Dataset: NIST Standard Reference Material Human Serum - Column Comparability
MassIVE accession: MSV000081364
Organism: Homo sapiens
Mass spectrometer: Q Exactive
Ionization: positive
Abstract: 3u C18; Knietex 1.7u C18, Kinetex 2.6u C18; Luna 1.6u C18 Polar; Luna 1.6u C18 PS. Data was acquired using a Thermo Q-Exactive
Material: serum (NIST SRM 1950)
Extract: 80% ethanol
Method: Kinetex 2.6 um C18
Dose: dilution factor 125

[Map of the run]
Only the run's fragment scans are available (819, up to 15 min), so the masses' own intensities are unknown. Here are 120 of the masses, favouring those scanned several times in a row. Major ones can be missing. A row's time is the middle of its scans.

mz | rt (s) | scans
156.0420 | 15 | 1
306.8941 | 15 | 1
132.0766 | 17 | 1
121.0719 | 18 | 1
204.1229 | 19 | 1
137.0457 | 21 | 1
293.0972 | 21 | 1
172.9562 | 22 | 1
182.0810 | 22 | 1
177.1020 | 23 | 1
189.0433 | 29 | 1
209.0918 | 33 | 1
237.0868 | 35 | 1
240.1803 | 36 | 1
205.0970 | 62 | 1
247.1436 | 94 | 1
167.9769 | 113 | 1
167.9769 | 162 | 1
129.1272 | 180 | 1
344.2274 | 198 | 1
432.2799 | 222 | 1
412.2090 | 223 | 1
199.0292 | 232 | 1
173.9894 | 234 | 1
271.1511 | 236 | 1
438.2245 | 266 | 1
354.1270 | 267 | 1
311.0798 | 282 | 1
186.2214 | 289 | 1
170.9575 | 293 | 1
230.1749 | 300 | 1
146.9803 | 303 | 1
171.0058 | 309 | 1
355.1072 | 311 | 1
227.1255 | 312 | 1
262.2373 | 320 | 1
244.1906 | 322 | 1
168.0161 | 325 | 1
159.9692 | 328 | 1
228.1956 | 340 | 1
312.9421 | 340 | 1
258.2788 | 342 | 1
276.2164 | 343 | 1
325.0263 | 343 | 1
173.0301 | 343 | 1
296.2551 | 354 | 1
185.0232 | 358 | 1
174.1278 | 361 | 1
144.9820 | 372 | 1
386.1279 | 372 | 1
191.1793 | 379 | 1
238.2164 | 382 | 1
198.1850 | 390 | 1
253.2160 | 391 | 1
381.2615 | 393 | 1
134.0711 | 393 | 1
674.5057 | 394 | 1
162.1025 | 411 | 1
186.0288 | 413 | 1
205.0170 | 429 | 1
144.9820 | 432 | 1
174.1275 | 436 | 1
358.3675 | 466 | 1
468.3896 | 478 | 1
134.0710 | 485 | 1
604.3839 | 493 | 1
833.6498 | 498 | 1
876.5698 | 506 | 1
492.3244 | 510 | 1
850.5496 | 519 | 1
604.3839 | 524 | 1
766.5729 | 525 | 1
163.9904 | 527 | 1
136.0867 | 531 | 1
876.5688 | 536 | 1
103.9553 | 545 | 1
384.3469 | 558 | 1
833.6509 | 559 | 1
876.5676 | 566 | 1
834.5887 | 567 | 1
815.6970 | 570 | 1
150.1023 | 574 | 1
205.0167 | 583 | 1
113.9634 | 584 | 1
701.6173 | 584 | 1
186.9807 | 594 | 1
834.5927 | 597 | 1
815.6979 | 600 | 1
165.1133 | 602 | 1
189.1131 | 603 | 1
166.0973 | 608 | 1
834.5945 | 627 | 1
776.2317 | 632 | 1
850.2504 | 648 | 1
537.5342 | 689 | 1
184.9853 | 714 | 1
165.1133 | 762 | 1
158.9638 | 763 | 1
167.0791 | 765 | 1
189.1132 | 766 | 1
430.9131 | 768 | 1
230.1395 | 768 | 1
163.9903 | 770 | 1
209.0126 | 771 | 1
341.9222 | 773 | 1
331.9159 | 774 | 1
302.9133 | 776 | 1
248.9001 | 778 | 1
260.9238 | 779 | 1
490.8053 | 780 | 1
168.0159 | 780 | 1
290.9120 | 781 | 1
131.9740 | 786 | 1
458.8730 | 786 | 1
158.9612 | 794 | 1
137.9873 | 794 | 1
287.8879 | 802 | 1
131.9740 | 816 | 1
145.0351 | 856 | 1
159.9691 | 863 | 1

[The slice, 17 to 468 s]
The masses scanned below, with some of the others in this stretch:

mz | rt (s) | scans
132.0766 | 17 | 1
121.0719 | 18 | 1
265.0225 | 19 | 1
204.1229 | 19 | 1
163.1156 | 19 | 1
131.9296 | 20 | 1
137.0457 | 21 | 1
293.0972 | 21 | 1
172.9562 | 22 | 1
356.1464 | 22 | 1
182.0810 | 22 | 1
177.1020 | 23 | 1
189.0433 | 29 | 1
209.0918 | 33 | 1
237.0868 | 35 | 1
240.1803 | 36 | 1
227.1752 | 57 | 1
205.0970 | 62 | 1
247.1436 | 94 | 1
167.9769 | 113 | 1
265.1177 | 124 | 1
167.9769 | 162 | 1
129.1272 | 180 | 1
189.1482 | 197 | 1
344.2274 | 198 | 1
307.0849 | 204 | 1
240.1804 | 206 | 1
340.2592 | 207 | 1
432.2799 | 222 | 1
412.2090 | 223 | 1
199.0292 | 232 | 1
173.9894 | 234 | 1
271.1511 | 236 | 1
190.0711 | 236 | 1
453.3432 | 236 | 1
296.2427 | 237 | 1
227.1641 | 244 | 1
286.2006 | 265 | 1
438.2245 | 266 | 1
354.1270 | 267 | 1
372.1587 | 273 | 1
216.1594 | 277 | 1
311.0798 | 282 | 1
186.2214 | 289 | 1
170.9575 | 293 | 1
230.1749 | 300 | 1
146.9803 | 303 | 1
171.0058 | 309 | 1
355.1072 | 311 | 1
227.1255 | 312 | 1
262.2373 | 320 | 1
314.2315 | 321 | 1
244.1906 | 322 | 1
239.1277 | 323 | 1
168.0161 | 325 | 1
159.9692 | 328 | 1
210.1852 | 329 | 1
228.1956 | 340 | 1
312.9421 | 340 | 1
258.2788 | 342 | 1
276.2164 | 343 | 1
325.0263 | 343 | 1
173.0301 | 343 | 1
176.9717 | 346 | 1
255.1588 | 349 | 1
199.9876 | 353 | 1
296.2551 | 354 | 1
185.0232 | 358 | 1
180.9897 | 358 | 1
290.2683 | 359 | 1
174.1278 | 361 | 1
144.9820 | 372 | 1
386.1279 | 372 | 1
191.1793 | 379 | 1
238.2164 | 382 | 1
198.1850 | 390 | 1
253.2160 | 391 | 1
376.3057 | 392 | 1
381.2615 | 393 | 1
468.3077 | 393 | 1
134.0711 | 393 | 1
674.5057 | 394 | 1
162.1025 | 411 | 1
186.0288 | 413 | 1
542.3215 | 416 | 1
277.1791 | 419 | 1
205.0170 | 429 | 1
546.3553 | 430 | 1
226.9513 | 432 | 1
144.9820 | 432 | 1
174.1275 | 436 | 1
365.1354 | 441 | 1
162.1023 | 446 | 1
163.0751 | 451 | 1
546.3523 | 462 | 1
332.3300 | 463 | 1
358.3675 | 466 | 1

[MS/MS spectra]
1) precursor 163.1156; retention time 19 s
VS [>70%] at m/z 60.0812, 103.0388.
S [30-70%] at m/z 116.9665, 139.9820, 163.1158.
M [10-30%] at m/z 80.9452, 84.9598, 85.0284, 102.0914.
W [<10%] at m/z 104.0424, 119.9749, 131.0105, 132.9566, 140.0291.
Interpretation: The ion is C7H16NO3+. What was isolated is the M+1 isotope of that ion.

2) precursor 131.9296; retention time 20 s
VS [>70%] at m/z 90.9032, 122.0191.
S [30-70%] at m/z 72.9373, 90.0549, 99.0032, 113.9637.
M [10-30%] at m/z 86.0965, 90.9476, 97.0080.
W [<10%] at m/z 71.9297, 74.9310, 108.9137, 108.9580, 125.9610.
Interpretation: Likely iron adduct ion: FeC2H3NCl+.

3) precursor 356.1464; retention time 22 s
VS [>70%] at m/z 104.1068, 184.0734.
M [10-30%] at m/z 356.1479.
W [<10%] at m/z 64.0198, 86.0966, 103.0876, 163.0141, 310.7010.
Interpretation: A weak lead: LPC 5:1;O, C13H26NO8P, [M+H]+.
Assigned peaks:
- 86.0966: C5H12N+
- 104.1068: C5H14NO+
- 184.0734: C5H15NO4P+
- 356.1479: precursor

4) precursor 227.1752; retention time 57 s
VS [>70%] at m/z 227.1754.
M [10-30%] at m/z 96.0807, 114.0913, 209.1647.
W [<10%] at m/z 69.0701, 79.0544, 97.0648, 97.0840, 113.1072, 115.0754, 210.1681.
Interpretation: The ion is C12H23N2O2+.
Assigned peaks:
- 69.0701: C5H9+
- 79.0544: C6H7+
- 96.0807: C6H10N+
- 97.0648: C6H9O+
- 113.1072: C6H13N2+
- 114.0913: C6H12NO+
- 115.0754: C6H11O2+
- 209.1647: C12H21N2O+ loss of H2O
- 227.1754: precursor

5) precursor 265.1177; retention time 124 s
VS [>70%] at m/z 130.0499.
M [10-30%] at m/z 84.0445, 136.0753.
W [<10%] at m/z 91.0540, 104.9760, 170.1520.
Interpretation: [M+H]+ of C13H16N2O4; best candidate, uncertain: Phenylacetylglutamine, NC(=O)CCC(NC(=O)Cc1ccccc1)C(=O)O. Likely class: Carboxylic acids and derivatives.
Assigned peaks:
- 84.0445: C4H6NO+
- 91.0540: C7H7+
- 130.0499: C5H8NO3+
- 136.0753: C8H10NO+
Ranked candidates for C13H16N2O4 [M+H]+:
- Phenylacetylglutamine, NC(=O)CCC(NC(=O)Cc1ccccc1)C(=O)O (64%)
- something else (36%)

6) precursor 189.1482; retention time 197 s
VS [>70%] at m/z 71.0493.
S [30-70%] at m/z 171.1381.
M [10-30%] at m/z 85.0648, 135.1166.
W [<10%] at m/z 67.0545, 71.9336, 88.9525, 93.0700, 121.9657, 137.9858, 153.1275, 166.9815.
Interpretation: C10H21O3+; most likely C10H20O3 as [M+H]+. No structure assigned.
Assigned peaks:
- 67.0545: C5H7+
- 71.0493: C4H7O+
- 85.0648: C5H9O+
- 93.0700: C7H9+
- 135.1166: C10H15+ loss of 3 H2O
- 153.1275: C10H17O+ loss of 2 H2O
- 171.1381: C10H19O2+ loss of H2O

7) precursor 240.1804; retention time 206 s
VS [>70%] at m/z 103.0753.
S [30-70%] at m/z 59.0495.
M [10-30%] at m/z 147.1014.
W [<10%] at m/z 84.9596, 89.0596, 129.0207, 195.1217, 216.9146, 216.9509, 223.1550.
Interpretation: Best structure, with high confidence: Tetraglyme, COCCOCCOCCOCCOC (C10H22O5, [M+NH4]+). Likely class: Organooxygen compounds.
Assigned peaks:
- 59.0495: C3H7O+
- 89.0596: C4H9O2+ (*COCCOC)
- 103.0753: C5H11O2+ (*CCOCCOC)
- 147.1014: C7H15O3+ (*CCOCCOCCOC)
- 195.1217: C8H19O5+ loss of C2H7N
Ranked candidates for C10H22O5 [M+NH4]+:
- Tetraglyme, COCCOCCOCCOCCOC (97%)
- something else (3%)

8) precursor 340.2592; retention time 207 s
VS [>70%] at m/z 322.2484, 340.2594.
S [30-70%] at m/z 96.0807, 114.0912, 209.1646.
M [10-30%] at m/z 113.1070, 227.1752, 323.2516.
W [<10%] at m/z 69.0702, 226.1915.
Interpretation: The ion is C18H34N3O3+. Likely class: Lactams.
Assigned peaks:
- 96.0807: C6H10N+
- 113.1070: C6H13N2+
- 114.0912: C6H12NO+
- 209.1646: C12H21N2O+
- 226.1915: C12H24N3O+
- 227.1752: C12H23N2O2+
- 322.2484: C18H32N3O2+ loss of H2O
- 340.2594: precursor

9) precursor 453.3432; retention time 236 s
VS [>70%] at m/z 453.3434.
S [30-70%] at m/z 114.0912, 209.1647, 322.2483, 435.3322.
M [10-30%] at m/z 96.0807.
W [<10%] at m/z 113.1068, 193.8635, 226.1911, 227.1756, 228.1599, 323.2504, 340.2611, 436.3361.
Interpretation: The ion is C24H45N4O4+. Likely class: Lactams.
Assigned peaks:
- 96.0807: C6H10N+
- 113.1068: C6H13N2+
- 114.0912: C6H12NO+
- 209.1647: C12H21N2O+
- 226.1911: C12H24N3O+
- 227.1756: C12H23N2O2+
- 228.1599: C12H22NO3+
- 322.2483: C18H32N3O2+
- 435.3322: C24H43N4O3+ loss of H2O
- 453.3434: precursor

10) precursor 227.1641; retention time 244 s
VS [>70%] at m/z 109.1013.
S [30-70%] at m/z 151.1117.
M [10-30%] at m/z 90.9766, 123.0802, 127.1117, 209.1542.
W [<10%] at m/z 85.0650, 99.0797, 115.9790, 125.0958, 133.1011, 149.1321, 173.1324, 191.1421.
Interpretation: C13H23O3+; most likely C13H22O3 as [M+H]+. No structure assigned.
Assigned peaks:
- 85.0650: C5H9O+
- 99.0797: C6H11O+
- 109.1013: C8H13+
- 123.0802: C8H11O+
- 125.0958: C8H13O+
- 127.1117: C8H15O+
- 133.1011: C10H13+
- 149.1321: C11H17+ loss of C2H6O3
- 151.1117: C10H15O+ loss of C3H8O2
- 173.1324: C13H17+ loss of 3 H2O
- 191.1421: C13H19O+ loss of 2 H2O
- 209.1542: C13H21O2+ loss of H2O

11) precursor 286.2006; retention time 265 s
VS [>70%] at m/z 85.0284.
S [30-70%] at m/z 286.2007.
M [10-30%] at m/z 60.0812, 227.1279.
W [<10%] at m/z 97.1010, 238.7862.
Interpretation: CAR 8:1, C15H27NO4, [M+H]+; acylcarnitine by its class-specific fragments.
Assigned peaks:
- 60.0812: C3H10N+
- 85.0284: C4H5O2+
- 97.1010: C7H13+
- 227.1279: C12H19O4+ loss of C3H9N
- 286.2007: precursor

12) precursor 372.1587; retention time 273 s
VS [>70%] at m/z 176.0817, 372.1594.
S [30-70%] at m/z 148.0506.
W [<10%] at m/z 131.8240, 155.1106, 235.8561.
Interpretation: Likely Trazodone, O=c1n(CCCN2CCN(c3cccc(Cl)c3)CC2)nc2ccccn12 (C19H22ClN5O, [M+H]+). Likely class: Diazinanes.
Assigned peaks:
- 148.0506: C7H6N3O+ (*Cn1nc2ccccn2c1=O)
- 176.0817: C9H10N3O+ (*CCCn1nc2ccccn2c1=O)
- 372.1594: precursor
Ranked candidates for C19H22ClN5O [M+H]+:
- Trazodone, O=c1n(CCCN2CCN(c3cccc(Cl)c3)CC2)nc2ccccn12 (90%)
- something else (10%)

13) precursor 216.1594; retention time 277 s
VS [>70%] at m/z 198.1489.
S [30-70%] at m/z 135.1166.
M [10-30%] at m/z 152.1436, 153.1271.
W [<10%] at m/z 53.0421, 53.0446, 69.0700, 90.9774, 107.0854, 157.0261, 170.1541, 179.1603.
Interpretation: C11H22NO3+; most likely C11H21NO3 as [M+H]+. No structure assigned.
Assigned peaks:
- 69.0700: C5H9+
- 107.0854: C8H11+
- 135.1166: C10H15+
- 152.1436: C10H18N+ loss of CH2O2 + H2O
- 153.1271: C10H17O+ loss of CH5NO2
- 170.1541: C10H20NO+ loss of CH2O2
- 198.1489: C11H20NO2+ loss of H2O
Ranked candidates for C11H21NO3 [M+H]+:
- 11-amino-11-oxoundecanoic acid, NC(=O)CCCCCCCCCC(=O)O (in silico) (19%)
- 11-amino-2-oxoundecanoic acid, NCCCCCCCCCC(=O)C(=O)O (3%)
- something else (78%)

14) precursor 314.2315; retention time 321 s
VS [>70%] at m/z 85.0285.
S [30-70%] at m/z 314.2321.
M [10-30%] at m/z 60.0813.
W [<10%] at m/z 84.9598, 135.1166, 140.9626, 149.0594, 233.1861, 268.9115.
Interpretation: The ion is C17H32NO4+. Likely class: Fatty Acyls.
Assigned peaks:
- 60.0813: C3H10N+
- 85.0285: C4H5O2+
- 135.1166: C10H15+
- 149.0594: C9H9O2+
- 314.2321: precursor

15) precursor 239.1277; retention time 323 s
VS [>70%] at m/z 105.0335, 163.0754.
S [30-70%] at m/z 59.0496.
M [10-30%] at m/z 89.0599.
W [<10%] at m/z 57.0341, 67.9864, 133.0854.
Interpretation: C13H19O4+; most likely C13H18O4 as [M+H]+. No structure assigned.
Assigned peaks:
- 57.0341: C3H5O+
- 59.0496: C3H7O+
- 89.0599: C4H9O2+
- 105.0335: C7H5O+
- 133.0854: C6H13O3+
- 163.0754: C10H11O2+ loss of C3H8O2
Ranked candidates for C13H18O4 [M+H]+:
- 2-[2-(2-methoxyethoxy)ethoxy]-1-phenylethanone, COCCOCCOCC(=O)c1ccccc1 (14%)
- 1-(2-hydroxypropoxy)propan-2-yl benzoate, CC(O)COCC(C)OC(=O)c1ccccc1 (9%)
- something else (77%)

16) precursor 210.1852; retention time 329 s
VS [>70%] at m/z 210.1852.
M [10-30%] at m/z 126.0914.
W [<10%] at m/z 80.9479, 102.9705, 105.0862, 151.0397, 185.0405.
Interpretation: The ion is C13H24NO+. A better scan would help confirm this.

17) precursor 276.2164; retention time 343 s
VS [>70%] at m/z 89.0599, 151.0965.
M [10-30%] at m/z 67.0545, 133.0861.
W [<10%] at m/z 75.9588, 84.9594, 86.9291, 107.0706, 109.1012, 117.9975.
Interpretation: Tentative composition C14H30NO4+.
Assigned peaks:
- 67.0545: C5H7+
- 109.1012: C8H13+
- 151.0965: C6H15O4+

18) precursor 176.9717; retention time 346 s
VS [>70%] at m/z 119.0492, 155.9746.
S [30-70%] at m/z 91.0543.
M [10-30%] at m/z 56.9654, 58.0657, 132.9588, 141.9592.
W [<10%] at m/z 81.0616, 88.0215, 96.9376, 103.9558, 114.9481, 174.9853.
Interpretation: Likely inorganic or metal-containing ion. A better scan would help confirm this.

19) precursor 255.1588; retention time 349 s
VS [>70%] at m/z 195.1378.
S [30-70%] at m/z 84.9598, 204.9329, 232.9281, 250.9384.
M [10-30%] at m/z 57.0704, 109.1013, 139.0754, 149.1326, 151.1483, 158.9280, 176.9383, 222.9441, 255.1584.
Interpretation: C14H23O4+; most likely C14H22O4 as [M+H]+. No structure assigned. Some main peaks are unassigned, so the spectrum may be mixed.

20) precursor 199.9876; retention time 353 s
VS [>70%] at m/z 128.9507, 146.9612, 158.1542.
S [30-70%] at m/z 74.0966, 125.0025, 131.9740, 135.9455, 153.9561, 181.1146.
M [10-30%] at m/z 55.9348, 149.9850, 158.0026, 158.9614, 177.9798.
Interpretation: Likely inorganic or metal-containing ion.

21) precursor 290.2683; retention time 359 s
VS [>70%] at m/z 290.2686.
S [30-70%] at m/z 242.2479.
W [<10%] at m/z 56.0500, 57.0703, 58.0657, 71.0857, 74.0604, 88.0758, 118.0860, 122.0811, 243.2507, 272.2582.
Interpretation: The ion is C16H36NO3+. Likely class: Organonitrogen compounds.
Assigned peaks:
- 56.0500: C3H6N+
- 57.0703: C4H9+
- 58.0657: C3H8N+
- 71.0857: C5H11+
- 74.0604: C3H8NO+
- 88.0758: C4H10NO+
- 118.0860: C5H12NO2+
- 122.0811: C4H12NO3+
- 242.2479: C15H32NO+ loss of CH4O2
- 272.2582: C16H34NO2+ loss of H2O
- 290.2686: precursor

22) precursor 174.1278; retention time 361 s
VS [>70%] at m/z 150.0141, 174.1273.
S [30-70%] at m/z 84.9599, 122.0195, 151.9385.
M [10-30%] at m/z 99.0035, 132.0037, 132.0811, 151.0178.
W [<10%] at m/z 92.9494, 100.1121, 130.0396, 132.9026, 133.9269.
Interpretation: Tentative composition C12H16N+. A better scan would help confirm this. Some main peaks are unassigned, so the spectrum may be mixed.

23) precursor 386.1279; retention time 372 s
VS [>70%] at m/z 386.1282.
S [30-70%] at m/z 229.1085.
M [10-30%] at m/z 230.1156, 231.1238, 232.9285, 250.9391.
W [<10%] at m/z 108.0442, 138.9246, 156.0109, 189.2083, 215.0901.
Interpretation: C18H20N5O3S+; most likely C18H19N5O3S as [M+H]+. No structure assigned. Likely class: Benzene and substituted derivatives.
Assigned peaks:
- 108.0442: C6H6NO+
- 156.0109: C6H6NO2S+
- 229.1085: C12H13N4O+
- 230.1156: C12H14N4O+•
- 231.1238: C12H15N4O+
- 386.1282: precursor
Ranked candidates for C18H19N5O3S [M+H]+:
- Nc1ccc(S(=O)(=O)Nc2nc3ccccc3nc2N2CCOCC2)cc1 (11%)
- something else (89%)

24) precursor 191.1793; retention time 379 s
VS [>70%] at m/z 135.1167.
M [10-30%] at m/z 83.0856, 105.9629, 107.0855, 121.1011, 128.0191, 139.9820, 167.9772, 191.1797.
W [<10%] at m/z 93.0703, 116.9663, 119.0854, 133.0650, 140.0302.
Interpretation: The ion is C14H23+.
Assigned peaks:
- 83.0856: C6H11+
- 93.0703: C7H9+ loss of C7H14
- 107.0855: C8H11+ loss of C6H12
- 119.0854: C9H11+ loss of C5H12
- 121.1011: C9H13+ loss of C5H10
- 135.1167: C10H15+ loss of C4H8
- 191.1797: precursor

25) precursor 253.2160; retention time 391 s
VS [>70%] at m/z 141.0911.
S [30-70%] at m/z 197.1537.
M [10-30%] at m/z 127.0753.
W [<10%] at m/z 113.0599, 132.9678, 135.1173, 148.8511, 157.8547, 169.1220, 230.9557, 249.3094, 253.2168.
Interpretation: The ion is C16H29O2+.
Assigned peaks:
- 113.0599: C6H9O2+
- 127.0753: C7H11O2+
- 135.1173: C10H15+
- 141.0911: C8H13O2+
- 169.1220: C10H17O2+ loss of C6H12
- 197.1537: C12H21O2+ loss of C4H8
- 253.2168: precursor

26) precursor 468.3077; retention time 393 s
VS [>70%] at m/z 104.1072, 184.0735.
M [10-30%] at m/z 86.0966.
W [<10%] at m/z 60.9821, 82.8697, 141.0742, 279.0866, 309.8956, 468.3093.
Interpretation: Lipid: LPC 14:0 (C22H46NO7P, [M+H]+). The spectrum gives chain length, not branching or attachment site.
Assigned peaks:
- 86.0966: C5H12N+
- 104.1072: C5H14NO+
- 184.0735: C5H15NO4P+
- 468.3093: precursor

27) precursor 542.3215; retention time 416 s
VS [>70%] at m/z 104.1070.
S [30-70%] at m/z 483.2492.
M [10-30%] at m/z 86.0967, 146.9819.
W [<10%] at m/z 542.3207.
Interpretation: C26H50NNaO7P+; most likely C26H50NO7P as [M+Na]+. No structure assigned. Likely class: Glycerophospholipids.
Assigned peaks:
- 86.0967: C5H12N+
- 104.1070: C5H14NO+
- 146.9819: C2H5NaO4P+
- 483.2492: C23H41NaO7P+ loss of C3H9N
- 542.3207: precursor

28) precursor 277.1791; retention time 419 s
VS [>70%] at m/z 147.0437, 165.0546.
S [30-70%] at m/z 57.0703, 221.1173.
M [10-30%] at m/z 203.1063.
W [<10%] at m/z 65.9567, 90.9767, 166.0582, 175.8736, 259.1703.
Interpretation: The ion is C17H25O3+. Likely class: Cinnamic acids and derivatives.
Assigned peaks:
- 57.0703: C4H9+
- 147.0437: C9H7O2+
- 165.0546: C9H9O3+
- 203.1063: C13H15O2+ loss of C4H10O
- 221.1173: C13H17O3+ loss of C4H8

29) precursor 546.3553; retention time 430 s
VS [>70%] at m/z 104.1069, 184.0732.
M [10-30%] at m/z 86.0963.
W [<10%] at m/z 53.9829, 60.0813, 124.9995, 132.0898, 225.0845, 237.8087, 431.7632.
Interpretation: Level 3: LPC 20:3 | C28H52NO7P | [M+H]+. The chain is known only by its carbons and double bonds.
Assigned peaks:
- 60.0813: C3H10N+
- 86.0963: C5H12N+
- 104.1069: C5H14NO+
- 124.9995: C2H6O4P+
- 184.0732: C5H15NO4P+

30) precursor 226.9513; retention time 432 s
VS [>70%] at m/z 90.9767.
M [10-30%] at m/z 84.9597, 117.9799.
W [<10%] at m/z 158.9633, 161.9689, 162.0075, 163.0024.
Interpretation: Likely salt cluster ion.

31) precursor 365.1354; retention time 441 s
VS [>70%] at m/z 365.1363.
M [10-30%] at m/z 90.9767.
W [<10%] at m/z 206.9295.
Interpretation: Tentative composition C20H22NaO5+. This ion alone may not settle the call.

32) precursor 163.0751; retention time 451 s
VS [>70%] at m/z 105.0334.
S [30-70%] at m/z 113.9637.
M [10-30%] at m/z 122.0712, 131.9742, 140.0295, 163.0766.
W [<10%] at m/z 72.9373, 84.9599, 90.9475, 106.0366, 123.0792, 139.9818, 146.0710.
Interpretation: The ion is C10H11O2+.
Assigned peaks:
- 105.0334: C7H5O+ loss of C3H6O
- 163.0766: precursor
Ranked candidates:
- 3-hydroxypropyl benzoate, O=C(OCCCO)c1ccccc1 as [M+H-H2O]+ (5%)
- Benzoylacetone, CC(=O)CC(=O)c1ccccc1 as [M+H]+ (5%)
- Allyl benzoate, C=CCOC(=O)c1ccccc1 as [M+H]+ (4%)
- something else (86%)

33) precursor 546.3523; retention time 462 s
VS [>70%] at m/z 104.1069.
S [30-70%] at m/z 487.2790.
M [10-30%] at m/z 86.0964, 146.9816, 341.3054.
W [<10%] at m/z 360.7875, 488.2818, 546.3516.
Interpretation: Lipid LPC 18:0 (C26H54NO7P, [M+Na]+), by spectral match. The spectrum gives chain length, not branching or attachment site. Class: lysophosphatidylcholine.
Assigned peaks:
- 86.0964: C5H12N+
- 104.1069: C5H14NO+
- 146.9816: C2H5NaO4P+
- 341.3054: C21H41O3+
- 487.2790: C23H45NaO7P+ loss of C3H9N
- 546.3516: precursor

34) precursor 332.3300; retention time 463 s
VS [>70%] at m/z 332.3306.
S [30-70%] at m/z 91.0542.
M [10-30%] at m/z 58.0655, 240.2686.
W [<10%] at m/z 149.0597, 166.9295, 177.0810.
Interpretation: [M]+ of C23H42N; a weak lead is Benzyl-dimethyl-tetradecylammonium, CCCCCCCCCCCCCC[N+](C)(C)Cc1ccccc1 or something close to it. Likely class: Benzene and substituted derivatives.
Assigned peaks:
- 58.0655: C3H8N+
- 91.0542: C7H7+
- 240.2686: C16H34N+ loss of C7H8
- 332.3306: precursor

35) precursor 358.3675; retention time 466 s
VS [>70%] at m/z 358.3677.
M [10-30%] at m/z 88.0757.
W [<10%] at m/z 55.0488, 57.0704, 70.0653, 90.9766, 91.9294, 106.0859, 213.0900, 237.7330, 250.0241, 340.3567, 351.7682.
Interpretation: The ion is C22H48NO2+.
Assigned peaks:
- 57.0704: C4H9+
- 70.0653: C4H8N+
- 88.0757: C4H10NO+
- 106.0859: C4H12NO2+
- 340.3567: C22H46NO+ loss of H2O
- 358.3677: precursor
Ranked candidates for C22H47NO2 [M+H]+:
- Stearyldiethanolamine, CCCCCCCCCCCCCCCCCCN(CCO)CCO (10%)
- something else (90%)

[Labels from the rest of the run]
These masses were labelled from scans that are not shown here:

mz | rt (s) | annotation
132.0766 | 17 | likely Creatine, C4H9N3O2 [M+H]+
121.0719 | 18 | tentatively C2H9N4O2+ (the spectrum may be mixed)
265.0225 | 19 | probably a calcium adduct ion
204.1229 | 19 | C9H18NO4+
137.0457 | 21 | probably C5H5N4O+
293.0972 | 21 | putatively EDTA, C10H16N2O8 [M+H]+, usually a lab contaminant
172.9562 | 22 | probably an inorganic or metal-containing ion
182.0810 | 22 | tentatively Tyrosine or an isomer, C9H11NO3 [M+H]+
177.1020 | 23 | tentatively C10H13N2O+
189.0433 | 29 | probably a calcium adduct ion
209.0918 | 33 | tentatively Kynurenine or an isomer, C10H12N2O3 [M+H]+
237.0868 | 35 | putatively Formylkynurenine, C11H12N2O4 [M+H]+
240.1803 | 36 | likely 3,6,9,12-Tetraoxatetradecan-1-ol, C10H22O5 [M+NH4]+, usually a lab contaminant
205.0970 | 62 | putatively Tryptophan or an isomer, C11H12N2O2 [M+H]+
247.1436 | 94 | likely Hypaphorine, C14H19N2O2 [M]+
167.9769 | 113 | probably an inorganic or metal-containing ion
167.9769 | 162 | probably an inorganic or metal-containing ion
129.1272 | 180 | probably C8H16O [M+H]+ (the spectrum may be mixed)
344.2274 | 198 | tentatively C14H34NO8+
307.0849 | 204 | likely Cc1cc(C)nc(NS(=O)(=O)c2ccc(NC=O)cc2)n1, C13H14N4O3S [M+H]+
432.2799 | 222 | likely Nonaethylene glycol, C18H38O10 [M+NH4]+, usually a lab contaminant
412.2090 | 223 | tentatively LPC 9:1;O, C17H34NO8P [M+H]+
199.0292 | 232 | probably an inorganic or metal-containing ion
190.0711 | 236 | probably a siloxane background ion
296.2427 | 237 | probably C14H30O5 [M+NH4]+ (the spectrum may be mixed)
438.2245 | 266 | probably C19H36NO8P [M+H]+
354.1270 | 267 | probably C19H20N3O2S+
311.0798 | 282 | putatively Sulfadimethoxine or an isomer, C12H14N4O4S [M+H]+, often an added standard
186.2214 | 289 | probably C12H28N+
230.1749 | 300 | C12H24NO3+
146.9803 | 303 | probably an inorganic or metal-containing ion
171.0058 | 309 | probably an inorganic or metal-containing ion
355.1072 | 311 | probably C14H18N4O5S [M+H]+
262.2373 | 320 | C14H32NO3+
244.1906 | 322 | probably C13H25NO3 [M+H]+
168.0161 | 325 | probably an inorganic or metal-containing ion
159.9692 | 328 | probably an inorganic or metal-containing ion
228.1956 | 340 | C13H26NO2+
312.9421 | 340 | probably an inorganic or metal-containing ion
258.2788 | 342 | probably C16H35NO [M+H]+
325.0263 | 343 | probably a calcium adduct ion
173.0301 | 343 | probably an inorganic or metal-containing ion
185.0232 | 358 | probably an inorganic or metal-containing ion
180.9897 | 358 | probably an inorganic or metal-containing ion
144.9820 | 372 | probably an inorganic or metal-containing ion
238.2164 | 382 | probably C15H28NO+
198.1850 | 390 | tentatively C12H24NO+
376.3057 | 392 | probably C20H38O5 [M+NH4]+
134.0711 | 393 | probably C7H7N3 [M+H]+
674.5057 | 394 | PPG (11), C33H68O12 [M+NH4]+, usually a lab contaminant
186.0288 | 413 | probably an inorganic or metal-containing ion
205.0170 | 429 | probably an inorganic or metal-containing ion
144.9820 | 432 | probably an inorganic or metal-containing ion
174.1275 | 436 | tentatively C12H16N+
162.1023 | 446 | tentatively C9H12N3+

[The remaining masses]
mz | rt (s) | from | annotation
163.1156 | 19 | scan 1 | perhaps an isotope peak of C7H16NO3+
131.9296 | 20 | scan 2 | probably an iron adduct ion
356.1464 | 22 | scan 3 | tentatively LPC 5:1;O, C13H26NO8P [M+H]+
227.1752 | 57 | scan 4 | C12H23N2O2+
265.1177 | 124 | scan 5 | tentatively Phenylacetylglutamine, C13H16N2O4 [M+H]+
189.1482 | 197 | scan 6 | probably C10H20O3 [M+H]+
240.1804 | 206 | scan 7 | Tetraglyme, C10H22O5 [M+NH4]+, usually a lab contaminant
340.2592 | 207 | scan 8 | C18H34N3O3+
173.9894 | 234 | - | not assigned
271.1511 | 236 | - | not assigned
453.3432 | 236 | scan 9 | C24H45N4O4+
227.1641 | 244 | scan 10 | probably C13H22O3 [M+H]+
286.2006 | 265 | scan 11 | CAR 8:1, C15H27NO4 [M+H]+
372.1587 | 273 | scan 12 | likely Trazodone, C19H22ClN5O [M+H]+
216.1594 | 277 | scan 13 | probably C11H21NO3 [M+H]+
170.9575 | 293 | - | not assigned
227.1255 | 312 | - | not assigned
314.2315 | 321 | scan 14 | C17H32NO4+
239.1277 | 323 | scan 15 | probably C13H18O4 [M+H]+
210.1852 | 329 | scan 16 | probably C13H24NO+
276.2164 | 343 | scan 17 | tentatively C14H30NO4+
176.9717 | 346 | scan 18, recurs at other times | probably an inorganic or metal-containing ion (perhaps background, or a peak's tail)
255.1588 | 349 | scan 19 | probably C14H22O4 [M+H]+ (the spectrum may be mixed)
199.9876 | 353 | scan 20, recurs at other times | probably an inorganic or metal-containing ion (perhaps background, or a peak's tail)
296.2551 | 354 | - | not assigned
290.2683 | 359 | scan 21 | C16H36NO3+
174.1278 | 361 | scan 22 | tentatively C12H16N+ (the spectrum may be mixed)
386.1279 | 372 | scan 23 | probably C18H19N5O3S [M+H]+
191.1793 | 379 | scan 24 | C14H23+
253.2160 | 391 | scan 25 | C16H29O2+
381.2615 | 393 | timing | probably [M+Na]+ of the molecule that gives 376.3057 (C20H38O5)
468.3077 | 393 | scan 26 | LPC 14:0, C22H46NO7P [M+H]+
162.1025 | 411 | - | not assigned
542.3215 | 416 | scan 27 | probably C26H50NO7P [M+Na]+
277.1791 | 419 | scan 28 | C17H25O3+
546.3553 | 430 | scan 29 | LPC 20:3, C28H52NO7P [M+H]+
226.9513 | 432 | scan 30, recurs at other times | probably a salt cluster ion (perhaps background, or a peak's tail)
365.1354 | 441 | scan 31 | tentatively C20H22NaO5+
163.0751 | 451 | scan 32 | C10H11O2+
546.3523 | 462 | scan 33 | putatively LPC 18:0, C26H54NO7P [M+Na]+
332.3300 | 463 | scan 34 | tentatively Benzyl-dimethyl-tetradecylammonium or an isomer, C23H42N [M]+, usually a lab contaminant
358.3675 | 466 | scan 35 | C22H48NO2+

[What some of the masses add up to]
- At 392 s, 2 masses probably come from one molecule, C20H38O5: 376.3057 [M+NH4]+ and 381.2615 [M+Na]+.